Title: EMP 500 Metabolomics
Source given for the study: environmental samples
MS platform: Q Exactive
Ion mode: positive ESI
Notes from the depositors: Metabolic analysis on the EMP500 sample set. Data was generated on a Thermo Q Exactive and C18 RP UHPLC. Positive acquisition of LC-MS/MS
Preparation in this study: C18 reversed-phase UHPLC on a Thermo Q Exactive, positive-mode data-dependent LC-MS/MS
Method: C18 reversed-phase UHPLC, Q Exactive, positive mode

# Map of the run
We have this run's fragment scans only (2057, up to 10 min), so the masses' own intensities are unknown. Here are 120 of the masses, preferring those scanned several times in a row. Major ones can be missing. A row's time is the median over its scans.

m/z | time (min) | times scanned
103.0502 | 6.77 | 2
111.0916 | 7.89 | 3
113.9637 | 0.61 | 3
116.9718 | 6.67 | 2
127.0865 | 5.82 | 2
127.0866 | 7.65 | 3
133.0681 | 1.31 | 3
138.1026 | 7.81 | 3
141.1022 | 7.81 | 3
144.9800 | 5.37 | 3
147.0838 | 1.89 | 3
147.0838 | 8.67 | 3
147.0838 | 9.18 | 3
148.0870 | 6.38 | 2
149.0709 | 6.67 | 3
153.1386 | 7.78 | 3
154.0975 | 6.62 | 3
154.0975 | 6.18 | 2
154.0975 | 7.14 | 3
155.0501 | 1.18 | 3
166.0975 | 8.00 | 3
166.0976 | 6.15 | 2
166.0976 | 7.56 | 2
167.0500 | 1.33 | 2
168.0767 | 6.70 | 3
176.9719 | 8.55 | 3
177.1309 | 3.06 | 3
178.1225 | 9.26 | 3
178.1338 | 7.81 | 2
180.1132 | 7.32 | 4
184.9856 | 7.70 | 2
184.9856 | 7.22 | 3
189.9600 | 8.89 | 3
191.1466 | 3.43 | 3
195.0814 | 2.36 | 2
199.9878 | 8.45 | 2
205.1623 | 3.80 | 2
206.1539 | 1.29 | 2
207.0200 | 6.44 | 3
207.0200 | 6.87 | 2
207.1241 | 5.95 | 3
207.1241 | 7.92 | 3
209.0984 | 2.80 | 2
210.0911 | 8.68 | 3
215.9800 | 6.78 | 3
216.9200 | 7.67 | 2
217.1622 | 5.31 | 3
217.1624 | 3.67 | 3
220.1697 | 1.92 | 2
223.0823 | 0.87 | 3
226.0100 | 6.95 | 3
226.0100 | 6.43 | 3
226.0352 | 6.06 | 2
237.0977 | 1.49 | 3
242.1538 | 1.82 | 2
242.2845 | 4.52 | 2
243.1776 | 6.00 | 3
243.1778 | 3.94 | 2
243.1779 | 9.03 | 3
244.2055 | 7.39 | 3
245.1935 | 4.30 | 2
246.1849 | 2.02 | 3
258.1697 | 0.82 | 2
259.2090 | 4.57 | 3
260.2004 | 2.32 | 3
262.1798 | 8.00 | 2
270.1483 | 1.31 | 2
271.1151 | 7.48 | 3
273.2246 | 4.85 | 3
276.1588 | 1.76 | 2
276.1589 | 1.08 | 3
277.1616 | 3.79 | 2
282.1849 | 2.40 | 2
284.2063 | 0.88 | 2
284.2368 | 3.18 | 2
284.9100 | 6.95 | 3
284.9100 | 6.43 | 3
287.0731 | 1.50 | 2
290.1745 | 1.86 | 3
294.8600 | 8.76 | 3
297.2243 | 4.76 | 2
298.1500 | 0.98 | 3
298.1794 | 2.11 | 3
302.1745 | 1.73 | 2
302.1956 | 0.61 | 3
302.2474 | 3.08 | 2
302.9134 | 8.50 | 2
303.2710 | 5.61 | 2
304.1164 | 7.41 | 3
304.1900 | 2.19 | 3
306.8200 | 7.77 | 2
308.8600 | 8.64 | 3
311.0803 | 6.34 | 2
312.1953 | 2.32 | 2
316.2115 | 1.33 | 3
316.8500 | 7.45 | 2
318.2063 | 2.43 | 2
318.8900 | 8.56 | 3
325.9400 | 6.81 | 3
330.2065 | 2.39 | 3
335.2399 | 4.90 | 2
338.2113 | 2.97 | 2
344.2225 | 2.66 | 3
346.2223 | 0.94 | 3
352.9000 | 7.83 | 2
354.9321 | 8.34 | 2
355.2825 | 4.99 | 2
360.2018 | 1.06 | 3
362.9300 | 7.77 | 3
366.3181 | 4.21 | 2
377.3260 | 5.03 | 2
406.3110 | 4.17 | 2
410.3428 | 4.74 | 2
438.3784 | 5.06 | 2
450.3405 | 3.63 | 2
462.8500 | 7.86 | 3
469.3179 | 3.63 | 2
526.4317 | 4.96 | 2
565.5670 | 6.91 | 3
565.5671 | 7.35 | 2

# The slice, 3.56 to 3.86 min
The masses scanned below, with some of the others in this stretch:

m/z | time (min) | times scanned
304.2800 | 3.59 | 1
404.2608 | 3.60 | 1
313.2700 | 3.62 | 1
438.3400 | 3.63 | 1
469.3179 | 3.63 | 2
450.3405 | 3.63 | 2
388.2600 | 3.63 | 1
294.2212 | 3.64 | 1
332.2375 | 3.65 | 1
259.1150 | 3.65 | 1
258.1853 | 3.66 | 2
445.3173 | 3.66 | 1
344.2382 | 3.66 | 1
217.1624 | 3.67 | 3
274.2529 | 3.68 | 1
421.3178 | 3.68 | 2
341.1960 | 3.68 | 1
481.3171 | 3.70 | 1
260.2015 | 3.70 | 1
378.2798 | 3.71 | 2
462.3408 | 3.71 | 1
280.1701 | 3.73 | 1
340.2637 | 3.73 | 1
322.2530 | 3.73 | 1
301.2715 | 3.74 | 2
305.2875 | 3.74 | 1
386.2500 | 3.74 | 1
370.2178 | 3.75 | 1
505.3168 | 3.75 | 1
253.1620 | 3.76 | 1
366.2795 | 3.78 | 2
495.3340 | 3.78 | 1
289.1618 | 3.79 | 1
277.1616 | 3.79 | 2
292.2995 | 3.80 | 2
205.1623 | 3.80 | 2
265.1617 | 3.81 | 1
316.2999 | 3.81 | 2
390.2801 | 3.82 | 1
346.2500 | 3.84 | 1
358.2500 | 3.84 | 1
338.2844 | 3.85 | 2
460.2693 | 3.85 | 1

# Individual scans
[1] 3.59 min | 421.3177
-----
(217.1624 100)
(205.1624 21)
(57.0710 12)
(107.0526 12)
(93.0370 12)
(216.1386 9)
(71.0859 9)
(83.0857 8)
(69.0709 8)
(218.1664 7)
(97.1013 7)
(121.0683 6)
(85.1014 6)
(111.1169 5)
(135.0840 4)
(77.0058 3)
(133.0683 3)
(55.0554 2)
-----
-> By mass alone: 111.1169 C8H15+, 97.1013 C7H13+, 85.1014 C6H13+, 83.0857 C6H11+, 71.0859 C5H11+, 69.0709 C5H9+, 57.0710 C4H9+.

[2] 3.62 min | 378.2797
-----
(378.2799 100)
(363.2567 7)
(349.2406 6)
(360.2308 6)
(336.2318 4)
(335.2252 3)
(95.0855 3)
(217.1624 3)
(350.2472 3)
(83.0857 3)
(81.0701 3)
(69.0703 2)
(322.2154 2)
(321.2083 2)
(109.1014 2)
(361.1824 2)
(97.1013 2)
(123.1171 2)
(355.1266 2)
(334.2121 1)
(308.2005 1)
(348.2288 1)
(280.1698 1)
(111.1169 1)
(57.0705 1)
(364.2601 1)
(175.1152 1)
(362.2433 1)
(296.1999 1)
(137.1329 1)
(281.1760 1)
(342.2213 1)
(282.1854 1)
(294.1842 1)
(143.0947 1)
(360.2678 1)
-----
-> Neutral losses: H2O to 360.2678, C2H4 to 350.2472, C3H6 to 336.2318. By mass alone: 137.1329 C10H17+, 123.1171 C9H15+, 111.1169 C8H15+, 109.1014 C8H13+, 97.1013 C7H13+, 95.0855 C7H11+, 83.0857 C6H11+, 81.0701 C6H9+, 69.0703 C5H9+, 57.0705 C4H9+.

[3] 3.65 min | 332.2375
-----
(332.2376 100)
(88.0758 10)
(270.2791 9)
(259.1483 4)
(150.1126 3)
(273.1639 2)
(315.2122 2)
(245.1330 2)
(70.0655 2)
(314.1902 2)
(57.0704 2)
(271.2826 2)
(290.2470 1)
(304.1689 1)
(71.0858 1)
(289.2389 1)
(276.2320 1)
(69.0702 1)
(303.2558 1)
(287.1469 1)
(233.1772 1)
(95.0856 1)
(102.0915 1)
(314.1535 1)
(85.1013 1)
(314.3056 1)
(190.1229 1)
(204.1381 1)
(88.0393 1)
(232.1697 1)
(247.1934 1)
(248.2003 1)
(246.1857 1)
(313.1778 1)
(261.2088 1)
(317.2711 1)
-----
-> Tentative composition C24H30N+. Another ion of the same compound would help confirm this.

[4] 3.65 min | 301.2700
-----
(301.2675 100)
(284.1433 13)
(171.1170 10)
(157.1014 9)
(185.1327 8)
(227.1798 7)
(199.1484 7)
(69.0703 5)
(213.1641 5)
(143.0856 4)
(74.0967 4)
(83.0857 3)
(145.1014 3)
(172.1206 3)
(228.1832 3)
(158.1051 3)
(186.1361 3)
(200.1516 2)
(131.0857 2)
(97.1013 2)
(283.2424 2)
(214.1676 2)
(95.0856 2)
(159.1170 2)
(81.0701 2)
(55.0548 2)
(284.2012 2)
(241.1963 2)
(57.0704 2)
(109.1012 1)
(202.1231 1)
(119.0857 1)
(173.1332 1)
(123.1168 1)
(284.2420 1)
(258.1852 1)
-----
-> By mass alone: 97.1013 C7H13+, 95.0856 C7H11+, 83.0857 C6H11+, 81.0701 C6H9+, 74.0967 C4H12N+, 69.0703 C5H9+, 57.0704 C4H9+, 55.0548 C4H7+.

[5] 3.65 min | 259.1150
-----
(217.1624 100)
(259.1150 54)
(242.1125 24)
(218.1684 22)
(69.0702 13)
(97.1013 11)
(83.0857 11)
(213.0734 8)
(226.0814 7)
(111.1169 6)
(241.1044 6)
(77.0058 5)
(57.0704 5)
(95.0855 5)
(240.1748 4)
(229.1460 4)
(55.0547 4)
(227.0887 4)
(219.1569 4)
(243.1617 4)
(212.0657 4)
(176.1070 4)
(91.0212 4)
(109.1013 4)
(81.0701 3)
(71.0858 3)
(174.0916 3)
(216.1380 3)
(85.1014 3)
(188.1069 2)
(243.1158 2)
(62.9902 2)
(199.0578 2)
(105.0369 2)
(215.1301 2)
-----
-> Tentative composition C10H20NaO6+. Another ion of the same compound would help confirm this.

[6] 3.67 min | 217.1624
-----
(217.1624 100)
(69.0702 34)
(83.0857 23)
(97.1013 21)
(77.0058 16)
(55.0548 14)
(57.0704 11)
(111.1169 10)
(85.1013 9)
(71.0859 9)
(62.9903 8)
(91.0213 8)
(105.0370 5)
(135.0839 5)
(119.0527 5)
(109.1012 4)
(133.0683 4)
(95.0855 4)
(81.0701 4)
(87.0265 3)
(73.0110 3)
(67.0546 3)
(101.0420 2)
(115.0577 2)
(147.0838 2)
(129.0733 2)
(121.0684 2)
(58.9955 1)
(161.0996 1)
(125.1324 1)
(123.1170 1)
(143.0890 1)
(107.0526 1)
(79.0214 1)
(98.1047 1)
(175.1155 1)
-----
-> Likely formula C12H24OS ([M+H]+, ion C12H25OS+). Confidence 0.94.
Assigned peaks: m/z 55.0548 C4H7+ loss of C8H18OS | m/z 57.0704 C4H9+ loss of C8H16OS | m/z 62.9903 CH3OS+ loss of C11H22 | m/z 67.0546 C5H7+ | m/z 69.0702 C5H9+ loss of C7H16OS | m/z 71.0859 C5H11+ loss of C7H14OS | m/z 73.0110 C3H5S+ loss of C9H20O | m/z 77.0058 C2H5OS+ loss of C10H20 | m/z 81.0701 C6H9+ | m/z 83.0857 C6H11+ loss of C6H14OS | m/z 85.1013 C6H13+ loss of C6H12OS | m/z 87.0265 C4H7S+ loss of C8H18O | m/z 91.0213 C3H7OS+ loss of C9H18 | m/z 95.0855 C7H11+ | m/z 97.1013 C7H13+ loss of C5H12OS | m/z 101.0420 C5H9S+ loss of C7H16O | m/z 105.0370 C4H9OS+ loss of C8H16 | m/z 109.1012 C8H13+ | m/z 111.1169 C8H15+ loss of C4H10OS | m/z 115.0577 C6H11S+ loss of C6H14O | m/z 119.0527 C5H11OS+ loss of C7H14 | m/z 121.0684 C5H13OS+ loss of C7H12 | m/z 129.0733 C7H13S+ loss of C5H12O | m/z 133.0683 C6H13OS+ loss of C6H12 | m/z 135.0839 C6H15OS+ loss of C6H10 | m/z 147.0838 C7H15OS+ loss of C5H10 | m/z 217.1624 precursor
Possible structures for C12H24OS [M+H]+ (probability): CCCCCCCCCCCC=S=O (in silico) 10% | something else 90%

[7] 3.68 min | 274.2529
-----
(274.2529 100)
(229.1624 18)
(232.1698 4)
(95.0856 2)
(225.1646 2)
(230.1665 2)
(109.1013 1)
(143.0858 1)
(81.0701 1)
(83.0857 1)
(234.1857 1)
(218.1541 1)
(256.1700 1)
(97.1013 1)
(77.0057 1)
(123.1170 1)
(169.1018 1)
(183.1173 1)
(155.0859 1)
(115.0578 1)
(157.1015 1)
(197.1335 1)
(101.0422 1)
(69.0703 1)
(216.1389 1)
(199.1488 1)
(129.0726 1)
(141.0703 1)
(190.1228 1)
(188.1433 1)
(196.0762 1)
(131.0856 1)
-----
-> Tentative composition C19H32N+.

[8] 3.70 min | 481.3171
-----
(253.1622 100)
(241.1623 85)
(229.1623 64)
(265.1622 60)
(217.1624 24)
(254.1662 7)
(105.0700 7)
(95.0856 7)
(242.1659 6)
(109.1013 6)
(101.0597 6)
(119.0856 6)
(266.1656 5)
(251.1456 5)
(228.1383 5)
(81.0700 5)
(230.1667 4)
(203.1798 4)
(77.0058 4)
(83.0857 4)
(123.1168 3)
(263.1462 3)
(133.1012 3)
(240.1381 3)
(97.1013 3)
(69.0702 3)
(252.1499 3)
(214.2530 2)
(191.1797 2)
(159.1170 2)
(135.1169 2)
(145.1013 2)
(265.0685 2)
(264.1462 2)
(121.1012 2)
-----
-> The ion at 241.1623 would be the monomer if this is a proton-bound dimer. By mass alone: 119.0856 C9H11+, 109.1013 C8H13+, 105.0700 C8H9+, 95.0856 C7H11+.

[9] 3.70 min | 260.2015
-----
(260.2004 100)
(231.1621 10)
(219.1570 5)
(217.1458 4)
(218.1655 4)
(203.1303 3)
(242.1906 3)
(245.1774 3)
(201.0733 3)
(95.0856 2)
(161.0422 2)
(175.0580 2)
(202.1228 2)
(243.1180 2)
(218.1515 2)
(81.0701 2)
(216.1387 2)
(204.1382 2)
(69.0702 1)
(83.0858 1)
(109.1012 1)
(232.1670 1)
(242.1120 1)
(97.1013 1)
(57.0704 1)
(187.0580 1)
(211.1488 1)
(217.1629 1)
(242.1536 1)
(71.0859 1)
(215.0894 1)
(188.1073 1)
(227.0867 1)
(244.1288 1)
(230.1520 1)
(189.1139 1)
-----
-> Ion formula C17H26NO+; adduct and structure open. Confidence 0.96.
Assigned peaks: m/z 57.0704 C4H9+ | m/z 69.0702 C5H9+ loss of C12H17NO | m/z 71.0859 C5H11+ loss of C12H15NO | m/z 81.0701 C6H9+ loss of C11H17NO | m/z 83.0858 C6H11+ loss of C11H15NO | m/z 95.0856 C7H11+ loss of C10H15NO | m/z 97.1013 C7H13+ loss of C10H13NO | m/z 109.1012 C8H13+ loss of C9H13NO | m/z 188.1073 C12H14NO+ loss of C5H12 | m/z 202.1228 C13H16NO+ loss of C4H10 | m/z 203.1303 C13H17NO+• | m/z 204.1382 C13H18NO+ loss of C4H8 | m/z 211.1488 C16H19+ | m/z 216.1387 C14H18NO+ loss of C3H8 | m/z 217.1458 C14H19NO+• | m/z 218.1655 C15H22O+• | m/z 231.1621 C15H21NO+• | m/z 242.1906 C17H24N+ loss of H2O | m/z 245.1774 C16H23NO+• | m/z 260.2004 precursor

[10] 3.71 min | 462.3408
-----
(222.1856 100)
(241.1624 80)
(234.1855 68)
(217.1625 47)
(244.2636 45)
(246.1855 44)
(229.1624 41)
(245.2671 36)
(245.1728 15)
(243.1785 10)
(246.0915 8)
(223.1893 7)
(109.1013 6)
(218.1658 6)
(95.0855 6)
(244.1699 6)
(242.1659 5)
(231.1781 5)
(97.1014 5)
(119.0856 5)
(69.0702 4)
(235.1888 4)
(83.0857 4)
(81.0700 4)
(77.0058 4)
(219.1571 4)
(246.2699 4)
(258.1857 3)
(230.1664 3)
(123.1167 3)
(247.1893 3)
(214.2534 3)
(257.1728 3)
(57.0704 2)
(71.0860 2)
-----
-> Tentative composition C28H48NO2S+. Confidence 0.51.
Assigned peaks: m/z 69.0702 C5H9+ | m/z 77.0058 C2H5OS+ | m/z 81.0700 C6H9+ | m/z 83.0857 C6H11+ | m/z 95.0855 C7H11+ | m/z 97.1014 C7H13+ | m/z 109.1013 C8H13+ | m/z 119.0856 C9H11+ | m/z 217.1625 C12H25OS+ | m/z 222.1856 C14H24NO+ | m/z 229.1624 C13H25OS+ | m/z 231.1781 C13H27OS+ | m/z 234.1855 C15H24NO+ | m/z 241.1624 C14H25OS+ | m/z 243.1785 C14H27OS+ | m/z 244.1699 C16H22NO+ | m/z 244.2636 C15H34NO+ | m/z 246.1855 C16H24NO+

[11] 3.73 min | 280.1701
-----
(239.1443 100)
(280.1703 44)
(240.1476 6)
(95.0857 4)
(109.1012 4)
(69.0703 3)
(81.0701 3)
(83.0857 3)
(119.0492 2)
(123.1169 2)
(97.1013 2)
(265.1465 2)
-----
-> Tentative composition C19H22NO+. Confidence 0.80.
Assigned peaks: m/z 95.0857 C7H11+ loss of C12H11NO | m/z 239.1443 C17H19O+ loss of C2H3N | m/z 280.1703 precursor

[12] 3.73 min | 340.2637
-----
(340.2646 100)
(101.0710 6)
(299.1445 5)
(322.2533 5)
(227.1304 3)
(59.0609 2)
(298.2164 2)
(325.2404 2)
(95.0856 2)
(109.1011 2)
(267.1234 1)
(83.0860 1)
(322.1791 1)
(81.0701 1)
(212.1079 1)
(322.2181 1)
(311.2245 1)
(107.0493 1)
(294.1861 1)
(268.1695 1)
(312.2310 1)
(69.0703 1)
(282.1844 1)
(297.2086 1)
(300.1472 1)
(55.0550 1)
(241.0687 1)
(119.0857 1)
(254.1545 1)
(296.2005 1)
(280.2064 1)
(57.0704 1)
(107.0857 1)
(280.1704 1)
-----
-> Neutral losses: H2O to 322.2533, C3H6 to 298.2164. By mass alone: 119.0857 C9H11+, 109.1011 C8H13+, 107.0857 C8H11+, 101.0710 C4H9N2O+, 95.0856 C7H11+, 83.0860 C6H11+, 81.0701 C6H9+, 69.0703 C5H9+, 59.0609 C2H7N2+, 57.0704 C4H9+, 55.0550 C4H7+.

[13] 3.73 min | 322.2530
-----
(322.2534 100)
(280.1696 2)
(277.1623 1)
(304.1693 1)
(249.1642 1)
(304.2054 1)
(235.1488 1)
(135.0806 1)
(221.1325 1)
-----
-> Tentative composition C23H32N+. This scan alone may not settle the call.

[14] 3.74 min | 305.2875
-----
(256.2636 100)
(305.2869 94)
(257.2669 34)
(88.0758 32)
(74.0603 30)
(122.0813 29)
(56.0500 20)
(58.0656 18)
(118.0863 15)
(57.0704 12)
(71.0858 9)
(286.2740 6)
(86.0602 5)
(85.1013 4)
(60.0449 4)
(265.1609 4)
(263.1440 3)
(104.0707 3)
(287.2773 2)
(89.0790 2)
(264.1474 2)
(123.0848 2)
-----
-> By mass alone: 88.0758 C4H10NO+, 86.0602 C4H8NO+, 74.0603 C3H8NO+, 71.0858 C5H11+, 58.0656 C3H8N+, 57.0704 C4H9+, 56.0500 C3H6N+.

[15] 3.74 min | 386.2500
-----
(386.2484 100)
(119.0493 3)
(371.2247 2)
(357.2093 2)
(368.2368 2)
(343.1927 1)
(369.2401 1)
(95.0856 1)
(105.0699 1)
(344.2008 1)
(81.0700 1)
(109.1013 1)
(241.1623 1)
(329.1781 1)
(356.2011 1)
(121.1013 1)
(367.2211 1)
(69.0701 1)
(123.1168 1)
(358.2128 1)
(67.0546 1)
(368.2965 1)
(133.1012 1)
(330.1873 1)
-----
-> Neutral losses: C4H8 to 330.1873. Formula candidates: C27H32NO+, score 0.70. The first would be C27H31NO as [M+H]+. Under C27H32NO+: assigned ions: 368.2368 C27H30N+, 356.2011 C25H26NO+, 344.2008 C24H26NO+, 330.1873 C23H24NO+, 133.1012 C10H13+, 123.1168 C9H15+, 121.1013 C9H13+, 119.0493 C8H7O+, 109.1013 C8H13+, 105.0699 C8H9+, 95.0856 C7H11+, 81.0700 C6H9+, 69.0701 C5H9+, 67.0546 C5H7+.

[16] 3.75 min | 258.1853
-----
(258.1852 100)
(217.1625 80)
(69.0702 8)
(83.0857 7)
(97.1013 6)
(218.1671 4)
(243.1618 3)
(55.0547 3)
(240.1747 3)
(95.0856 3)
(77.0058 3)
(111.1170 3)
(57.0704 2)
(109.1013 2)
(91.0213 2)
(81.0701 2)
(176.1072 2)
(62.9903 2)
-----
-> Tentative composition C17H24NO+.

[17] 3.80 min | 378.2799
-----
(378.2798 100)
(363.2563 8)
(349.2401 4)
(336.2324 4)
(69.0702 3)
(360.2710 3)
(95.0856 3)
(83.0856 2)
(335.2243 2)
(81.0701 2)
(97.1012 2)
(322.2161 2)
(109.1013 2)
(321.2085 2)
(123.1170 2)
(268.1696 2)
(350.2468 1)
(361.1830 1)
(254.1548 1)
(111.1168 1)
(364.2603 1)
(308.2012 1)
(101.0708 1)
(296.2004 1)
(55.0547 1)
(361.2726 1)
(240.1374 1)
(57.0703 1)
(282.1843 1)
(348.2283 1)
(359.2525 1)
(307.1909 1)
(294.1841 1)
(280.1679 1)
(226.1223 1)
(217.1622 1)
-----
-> The ion is best explained as C26H36NO+.
Assigned peaks: m/z 55.0547 C4H7+ | m/z 57.0703 C4H9+ | m/z 69.0702 C5H9+ | m/z 81.0701 C6H9+ | m/z 83.0856 C6H11+ | m/z 95.0856 C7H11+ | m/z 97.1012 C7H13+ | m/z 109.1013 C8H13+ | m/z 111.1168 C8H15+ | m/z 123.1170 C9H15+ | m/z 226.1223 C15H16NO+ loss of C11H20 | m/z 240.1374 C16H18NO+ loss of C10H18 | m/z 254.1548 C17H20NO+ loss of C9H16 | m/z 268.1696 C18H22NO+ loss of C8H14 | m/z 282.1843 C19H24NO+ loss of C7H12 | m/z 294.1841 C20H24NO+ loss of C6H12 | m/z 296.2004 C20H26NO+ loss of C6H10 | m/z 308.2012 C21H26NO+ loss of C5H10 | m/z 321.2085 C22H27NO+• | m/z 322.2161 C22H28NO+ loss of C4H8 | m/z 335.2243 C23H29NO+• | m/z 336.2324 C23H30NO+ loss of C3H6 | m/z 349.2401 C24H31NO+• | m/z 350.2468 C24H32NO+ loss of C2H4 | m/z 360.2710 C26H34N+ loss of H2O | m/z 363.2563 C25H33NO+• | m/z 378.2798 precursor

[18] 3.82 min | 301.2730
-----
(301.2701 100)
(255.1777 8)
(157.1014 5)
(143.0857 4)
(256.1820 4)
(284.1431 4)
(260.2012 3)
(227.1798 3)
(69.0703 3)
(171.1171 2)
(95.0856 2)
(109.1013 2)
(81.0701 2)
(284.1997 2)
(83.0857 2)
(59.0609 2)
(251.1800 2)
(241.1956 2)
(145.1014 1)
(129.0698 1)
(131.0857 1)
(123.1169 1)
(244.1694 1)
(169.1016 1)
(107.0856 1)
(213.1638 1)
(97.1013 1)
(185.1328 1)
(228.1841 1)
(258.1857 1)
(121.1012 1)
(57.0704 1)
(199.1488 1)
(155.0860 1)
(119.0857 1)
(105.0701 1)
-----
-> By mass alone: 97.1013 C7H13+, 95.0856 C7H11+, 83.0857 C6H11+, 81.0701 C6H9+, 69.0703 C5H9+, 59.0609 C2H7N2+, 57.0704 C4H9+.

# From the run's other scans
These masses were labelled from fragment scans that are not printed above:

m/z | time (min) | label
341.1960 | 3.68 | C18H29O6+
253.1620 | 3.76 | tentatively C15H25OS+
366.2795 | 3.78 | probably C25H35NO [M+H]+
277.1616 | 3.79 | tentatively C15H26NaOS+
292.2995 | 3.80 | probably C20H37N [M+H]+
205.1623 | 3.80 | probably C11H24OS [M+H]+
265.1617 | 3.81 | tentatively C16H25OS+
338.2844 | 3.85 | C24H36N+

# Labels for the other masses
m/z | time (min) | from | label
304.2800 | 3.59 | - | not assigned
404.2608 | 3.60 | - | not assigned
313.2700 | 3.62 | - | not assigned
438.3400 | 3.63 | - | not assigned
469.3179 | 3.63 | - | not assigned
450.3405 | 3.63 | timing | probably [2M+NH4]+ of the molecule that gives 217.1624 (C12H24OS)
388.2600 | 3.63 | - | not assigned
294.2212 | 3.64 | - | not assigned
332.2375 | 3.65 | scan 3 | tentatively C24H30N+
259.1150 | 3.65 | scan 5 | tentatively C10H20NaO6+
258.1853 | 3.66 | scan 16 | tentatively C17H24NO+
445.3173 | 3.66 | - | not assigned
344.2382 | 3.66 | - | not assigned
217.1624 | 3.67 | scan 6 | probably C12H24OS [M+H]+
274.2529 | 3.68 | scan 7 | tentatively C19H32N+
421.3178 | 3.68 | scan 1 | not assigned
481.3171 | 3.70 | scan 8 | not assigned
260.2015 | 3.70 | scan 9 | C17H26NO+
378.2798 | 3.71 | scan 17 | C26H36NO+
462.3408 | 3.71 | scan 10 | tentatively C28H48NO2S+
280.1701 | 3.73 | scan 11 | tentatively C19H22NO+
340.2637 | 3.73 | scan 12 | not assigned
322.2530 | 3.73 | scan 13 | tentatively C23H32N+
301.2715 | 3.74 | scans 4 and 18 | not assigned
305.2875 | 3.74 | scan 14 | not assigned
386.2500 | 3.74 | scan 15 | not assigned
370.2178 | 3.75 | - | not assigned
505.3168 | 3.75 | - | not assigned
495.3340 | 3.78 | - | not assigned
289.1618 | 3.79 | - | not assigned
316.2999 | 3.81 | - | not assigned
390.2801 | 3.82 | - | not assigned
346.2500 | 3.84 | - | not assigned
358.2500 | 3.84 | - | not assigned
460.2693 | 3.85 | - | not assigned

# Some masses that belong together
- At 3.67 min, 2 masses probably come from one molecule, C12H24OS: 217.1624 [M+H]+ and 450.3405 [2M+NH4]+.